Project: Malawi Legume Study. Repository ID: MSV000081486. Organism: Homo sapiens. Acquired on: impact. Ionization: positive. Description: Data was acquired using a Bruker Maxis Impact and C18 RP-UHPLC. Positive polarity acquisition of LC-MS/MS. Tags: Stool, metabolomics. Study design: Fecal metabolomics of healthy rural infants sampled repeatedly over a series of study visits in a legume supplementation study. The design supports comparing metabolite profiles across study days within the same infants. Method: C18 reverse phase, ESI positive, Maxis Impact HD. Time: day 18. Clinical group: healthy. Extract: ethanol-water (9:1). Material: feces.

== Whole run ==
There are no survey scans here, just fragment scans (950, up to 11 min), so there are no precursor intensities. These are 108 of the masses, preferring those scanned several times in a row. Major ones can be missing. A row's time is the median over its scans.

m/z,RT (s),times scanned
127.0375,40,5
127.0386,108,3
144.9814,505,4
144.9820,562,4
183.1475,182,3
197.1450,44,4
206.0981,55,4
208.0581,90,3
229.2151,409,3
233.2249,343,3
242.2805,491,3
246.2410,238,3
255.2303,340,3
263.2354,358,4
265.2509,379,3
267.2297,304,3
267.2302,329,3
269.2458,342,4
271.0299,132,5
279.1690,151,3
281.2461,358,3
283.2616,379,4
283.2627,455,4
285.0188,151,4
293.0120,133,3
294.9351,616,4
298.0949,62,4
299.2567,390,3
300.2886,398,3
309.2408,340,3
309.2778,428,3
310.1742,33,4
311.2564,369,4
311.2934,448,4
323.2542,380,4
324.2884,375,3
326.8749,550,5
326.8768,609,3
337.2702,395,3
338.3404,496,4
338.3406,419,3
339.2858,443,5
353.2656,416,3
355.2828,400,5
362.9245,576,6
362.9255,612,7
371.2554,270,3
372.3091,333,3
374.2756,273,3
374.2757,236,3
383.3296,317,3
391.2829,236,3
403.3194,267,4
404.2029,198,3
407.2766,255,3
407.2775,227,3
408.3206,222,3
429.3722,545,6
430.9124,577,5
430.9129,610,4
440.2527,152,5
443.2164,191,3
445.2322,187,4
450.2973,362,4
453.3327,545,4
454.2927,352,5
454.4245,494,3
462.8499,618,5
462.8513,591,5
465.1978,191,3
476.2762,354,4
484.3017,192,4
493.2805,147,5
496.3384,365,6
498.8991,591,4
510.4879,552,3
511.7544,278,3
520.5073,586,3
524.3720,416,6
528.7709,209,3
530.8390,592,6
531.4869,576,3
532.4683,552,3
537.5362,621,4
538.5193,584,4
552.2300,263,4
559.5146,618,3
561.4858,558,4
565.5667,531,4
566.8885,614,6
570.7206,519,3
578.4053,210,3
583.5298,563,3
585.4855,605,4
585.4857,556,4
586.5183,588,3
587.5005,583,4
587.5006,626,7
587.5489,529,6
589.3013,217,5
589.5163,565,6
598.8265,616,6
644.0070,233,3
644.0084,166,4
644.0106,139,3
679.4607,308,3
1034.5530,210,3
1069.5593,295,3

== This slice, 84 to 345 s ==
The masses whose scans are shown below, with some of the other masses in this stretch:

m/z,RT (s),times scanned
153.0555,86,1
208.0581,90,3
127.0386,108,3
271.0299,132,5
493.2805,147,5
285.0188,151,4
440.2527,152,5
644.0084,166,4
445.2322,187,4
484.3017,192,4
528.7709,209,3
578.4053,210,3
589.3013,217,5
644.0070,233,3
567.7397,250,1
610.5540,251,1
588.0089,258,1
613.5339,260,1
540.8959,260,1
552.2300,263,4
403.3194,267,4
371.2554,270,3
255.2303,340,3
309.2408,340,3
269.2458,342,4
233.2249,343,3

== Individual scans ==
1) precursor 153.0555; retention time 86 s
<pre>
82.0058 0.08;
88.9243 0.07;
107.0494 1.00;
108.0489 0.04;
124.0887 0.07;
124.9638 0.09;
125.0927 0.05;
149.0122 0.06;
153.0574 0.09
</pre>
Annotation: C8H9O3+; most likely C8H8O3 as [M+H]+. No structure assigned.
Peak assignments: 107.0494 C7H7O+
Chance of each structure for C8H8O3 [M+H]+: 0.23 2-Hydroxyphenylacetic acid, O=C(O)Cc1ccccc1O; 0.04 4-hydroxyphenylacetic acid, O=C(O)Cc1ccc(O)cc1; 0.73 not listed

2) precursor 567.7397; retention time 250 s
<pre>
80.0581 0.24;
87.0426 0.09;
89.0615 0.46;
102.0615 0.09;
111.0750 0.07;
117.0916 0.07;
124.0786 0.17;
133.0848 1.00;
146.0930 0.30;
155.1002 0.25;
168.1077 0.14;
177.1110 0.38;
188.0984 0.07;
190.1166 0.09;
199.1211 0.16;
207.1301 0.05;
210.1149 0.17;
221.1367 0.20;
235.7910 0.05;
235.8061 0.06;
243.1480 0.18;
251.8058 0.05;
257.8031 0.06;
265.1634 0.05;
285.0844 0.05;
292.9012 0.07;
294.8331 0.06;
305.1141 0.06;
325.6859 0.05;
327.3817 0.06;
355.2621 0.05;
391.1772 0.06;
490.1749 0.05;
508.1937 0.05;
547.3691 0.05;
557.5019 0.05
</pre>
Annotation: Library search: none. No formula scored well. By mass alone: 89.0615 C4H9O2+, 87.0426 C4H7O2+. Commonly read as 89.0615 (polyethylene glycol unit), though other structures fit.

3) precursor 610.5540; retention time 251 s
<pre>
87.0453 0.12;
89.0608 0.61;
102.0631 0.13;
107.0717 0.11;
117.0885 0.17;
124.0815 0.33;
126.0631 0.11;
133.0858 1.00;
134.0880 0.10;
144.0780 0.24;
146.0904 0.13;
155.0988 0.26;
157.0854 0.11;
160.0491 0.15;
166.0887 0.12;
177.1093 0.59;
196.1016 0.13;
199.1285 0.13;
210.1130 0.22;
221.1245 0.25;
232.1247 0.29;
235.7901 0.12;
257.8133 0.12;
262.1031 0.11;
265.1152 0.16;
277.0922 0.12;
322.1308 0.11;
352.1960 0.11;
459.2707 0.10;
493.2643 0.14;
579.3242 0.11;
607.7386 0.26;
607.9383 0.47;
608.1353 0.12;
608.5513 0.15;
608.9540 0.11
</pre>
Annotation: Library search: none. No formula scored well. By mass alone: 89.0608 C4H9O2+, 87.0453 C4H7O2+. Commonly read as 89.0608 (polyethylene glycol unit), though other structures fit.

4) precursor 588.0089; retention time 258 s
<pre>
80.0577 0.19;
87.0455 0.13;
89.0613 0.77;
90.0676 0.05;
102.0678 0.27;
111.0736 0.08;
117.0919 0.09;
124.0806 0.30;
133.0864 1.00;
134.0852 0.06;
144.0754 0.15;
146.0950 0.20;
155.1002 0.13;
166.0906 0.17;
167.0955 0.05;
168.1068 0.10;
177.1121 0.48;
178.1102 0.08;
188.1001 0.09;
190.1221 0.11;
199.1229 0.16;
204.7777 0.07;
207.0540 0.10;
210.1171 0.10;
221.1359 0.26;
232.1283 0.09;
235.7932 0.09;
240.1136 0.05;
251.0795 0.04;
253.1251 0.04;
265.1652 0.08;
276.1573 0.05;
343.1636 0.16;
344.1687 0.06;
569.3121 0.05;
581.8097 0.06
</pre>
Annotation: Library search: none. No formula scored well. By mass alone: 89.0613 C4H9O2+, 87.0455 C4H7O2+. Commonly read as 89.0613 (polyethylene glycol unit), though other structures fit.

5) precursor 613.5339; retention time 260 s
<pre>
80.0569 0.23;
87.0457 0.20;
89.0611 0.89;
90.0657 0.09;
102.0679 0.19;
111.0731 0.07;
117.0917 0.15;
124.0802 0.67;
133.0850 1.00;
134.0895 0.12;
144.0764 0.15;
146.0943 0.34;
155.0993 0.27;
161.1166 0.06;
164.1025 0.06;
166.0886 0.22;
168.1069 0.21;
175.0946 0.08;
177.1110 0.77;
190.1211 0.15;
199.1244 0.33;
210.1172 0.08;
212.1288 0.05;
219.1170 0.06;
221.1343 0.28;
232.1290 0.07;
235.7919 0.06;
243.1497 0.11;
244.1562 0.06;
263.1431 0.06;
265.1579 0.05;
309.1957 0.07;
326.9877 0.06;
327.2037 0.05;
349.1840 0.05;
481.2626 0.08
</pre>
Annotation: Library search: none. No formula scored well. By mass alone: 89.0611 C4H9O2+, 87.0457 C4H7O2+. Commonly read as 89.0611 (polyethylene glycol unit), though other structures fit.

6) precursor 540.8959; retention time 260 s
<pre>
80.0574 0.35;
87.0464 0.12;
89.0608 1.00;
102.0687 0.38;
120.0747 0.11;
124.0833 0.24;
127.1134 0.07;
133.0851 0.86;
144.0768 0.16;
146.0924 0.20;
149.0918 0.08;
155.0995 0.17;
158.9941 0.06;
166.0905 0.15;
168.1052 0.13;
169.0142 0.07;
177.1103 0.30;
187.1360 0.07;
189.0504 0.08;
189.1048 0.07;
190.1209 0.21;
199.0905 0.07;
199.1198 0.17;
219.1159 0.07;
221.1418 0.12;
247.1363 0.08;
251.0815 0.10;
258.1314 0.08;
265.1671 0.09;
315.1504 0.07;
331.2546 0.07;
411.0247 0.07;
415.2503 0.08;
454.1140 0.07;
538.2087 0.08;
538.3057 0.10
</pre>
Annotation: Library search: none. No formula scored well. By mass alone: 127.1134 C8H15O+, 89.0608 C4H9O2+. Commonly read as 89.0608 (polyethylene glycol unit), though other structures fit.

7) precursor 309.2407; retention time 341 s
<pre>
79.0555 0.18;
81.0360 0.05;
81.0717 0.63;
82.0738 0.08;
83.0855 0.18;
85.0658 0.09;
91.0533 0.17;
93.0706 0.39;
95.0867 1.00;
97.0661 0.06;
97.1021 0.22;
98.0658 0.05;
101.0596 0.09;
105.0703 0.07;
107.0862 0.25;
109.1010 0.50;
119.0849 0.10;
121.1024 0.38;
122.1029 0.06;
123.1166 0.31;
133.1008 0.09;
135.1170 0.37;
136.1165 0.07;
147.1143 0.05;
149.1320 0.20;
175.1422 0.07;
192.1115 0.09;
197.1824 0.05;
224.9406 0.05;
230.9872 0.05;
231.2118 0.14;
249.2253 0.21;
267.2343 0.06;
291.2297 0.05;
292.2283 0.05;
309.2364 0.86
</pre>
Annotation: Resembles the [M+H]+ spectrum of FA 20:3 (m/z 307.2632); the precursor differs by +O -CH2. Formula C19H32O3, [M+H]+. The formula is firmer than the structure.
Peak assignments: 79.0555 C6H7+; 81.0717 C6H9+; 83.0855 C6H11+; 85.0658 C5H9O+; 91.0533 C7H7+; 93.0706 C7H9+; 95.0867 C7H11+; 97.0661 C6H9O+; 97.1021 C7H13+; 101.0596 C5H9O2+; 105.0703 C8H9+; 107.0862 C8H11+; 109.1010 C8H13+; 119.0849 C9H11+; 121.1024 C9H13+; 123.1166 C9H15+; 133.1008 C10H13+; 135.1170 C10H15+; 149.1320 C11H17+; 291.2297 C19H31O2+

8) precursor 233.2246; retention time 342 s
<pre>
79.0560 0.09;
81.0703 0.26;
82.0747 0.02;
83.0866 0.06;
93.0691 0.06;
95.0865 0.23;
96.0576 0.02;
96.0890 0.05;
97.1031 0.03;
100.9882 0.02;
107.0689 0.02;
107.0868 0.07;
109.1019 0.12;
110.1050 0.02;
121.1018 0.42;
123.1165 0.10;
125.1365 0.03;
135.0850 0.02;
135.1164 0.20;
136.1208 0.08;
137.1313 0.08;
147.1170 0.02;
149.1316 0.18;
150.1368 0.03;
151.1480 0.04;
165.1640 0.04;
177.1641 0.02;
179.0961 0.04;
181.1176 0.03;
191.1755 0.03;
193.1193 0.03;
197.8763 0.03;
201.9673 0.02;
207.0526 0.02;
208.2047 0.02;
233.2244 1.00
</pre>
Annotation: The ion is C17H29+.
Peak assignments: 79.0560 C6H7+; 81.0703 C6H9+; 83.0866 C6H11+; 93.0691 C7H9+; 95.0865 C7H11+; 97.1031 C7H13+; 107.0868 C8H11+; 109.1019 C8H13+; 121.1018 C9H13+; 123.1165 C9H15+; 135.1164 C10H15+; 137.1313 C10H17+; 147.1170 C11H15+; 149.1316 C11H17+; 151.1480 C11H19+; 165.1640 C12H21+; 177.1641 C13H21+; 233.2244 C17H29+ (precursor)
Chance of each structure for C17H30O [M+H-H2O]+: 0.13 heptadeca-7,9,12-trien-6-ol, CCCCC=CCC=CC=CC(O)CCCCC; 0.04 C=CCCCCCC(O)C=CC=CCCCCC (in silico); 0.83 not listed

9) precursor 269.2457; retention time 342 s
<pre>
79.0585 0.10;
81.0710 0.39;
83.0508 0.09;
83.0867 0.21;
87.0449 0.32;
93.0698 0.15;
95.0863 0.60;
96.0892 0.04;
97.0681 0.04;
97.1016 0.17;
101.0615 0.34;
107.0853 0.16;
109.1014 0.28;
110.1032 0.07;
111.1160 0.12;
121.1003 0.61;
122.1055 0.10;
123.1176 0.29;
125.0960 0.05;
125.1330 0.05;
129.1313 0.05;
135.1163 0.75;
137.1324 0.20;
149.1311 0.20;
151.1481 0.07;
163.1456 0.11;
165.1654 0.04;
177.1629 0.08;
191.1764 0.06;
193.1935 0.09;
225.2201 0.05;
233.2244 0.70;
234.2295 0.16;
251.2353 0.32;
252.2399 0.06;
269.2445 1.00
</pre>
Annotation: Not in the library, but it fragments like Lactobacillic acid (CCCCCCC1CC1CCCCCCCCCC(=O)O) offset by -28.0313 = -C2H4. Likely C17H32O2, observed as [M+H]+. The scaffold is a hypothesis.
Peak assignments: 81.0710 C6H9+; 83.0508 C5H7O+; 83.0867 C6H11+; 87.0449 C4H7O2+; 93.0698 C7H9+; 95.0863 C7H11+; 97.1016 C7H13+; 101.0615 C5H9O2+; 107.0853 C8H11+; 109.1014 C8H13+; 111.1160 C8H15+; 121.1003 C9H13+; 123.1176 C9H15+; 125.0960 C8H13O+; 125.1330 C9H17+; 135.1163 C10H15+; 137.1324 C10H17+; 151.1481 C11H19+; 165.1654 C12H21+; 233.2244 C17H29+; 251.2353 C17H31O+; 269.2445 C17H33O2+ (precursor)

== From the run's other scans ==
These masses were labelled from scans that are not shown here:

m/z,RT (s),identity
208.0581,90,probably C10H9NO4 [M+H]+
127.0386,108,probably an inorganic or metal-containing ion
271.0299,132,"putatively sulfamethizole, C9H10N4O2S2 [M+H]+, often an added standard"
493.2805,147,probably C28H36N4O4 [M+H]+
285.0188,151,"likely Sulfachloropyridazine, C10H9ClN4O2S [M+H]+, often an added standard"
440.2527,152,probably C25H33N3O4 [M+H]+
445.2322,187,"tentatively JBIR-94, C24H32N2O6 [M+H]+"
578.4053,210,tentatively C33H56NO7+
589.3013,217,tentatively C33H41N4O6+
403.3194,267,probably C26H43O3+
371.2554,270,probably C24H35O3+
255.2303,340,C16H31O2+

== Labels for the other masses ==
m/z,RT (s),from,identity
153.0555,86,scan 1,probably C8H8O3 [M+H]+
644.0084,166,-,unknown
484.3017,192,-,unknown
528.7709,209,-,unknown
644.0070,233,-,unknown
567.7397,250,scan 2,unknown
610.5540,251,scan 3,unknown
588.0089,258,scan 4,unknown
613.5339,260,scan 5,unknown
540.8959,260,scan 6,unknown
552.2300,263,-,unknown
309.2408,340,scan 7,probably C19H32O3 [M+H]+
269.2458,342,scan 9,probably C17H32O2 [M+H]+
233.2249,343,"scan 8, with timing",probably [M+H-2H2O]+ of the molecule that gives 269.2458 (C17H32O2)

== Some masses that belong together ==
- At 342 s, 2 masses probably come from one molecule, C17H32O2: 269.2458 [M+H]+ and 233.2249 [M+H-2H2O]+.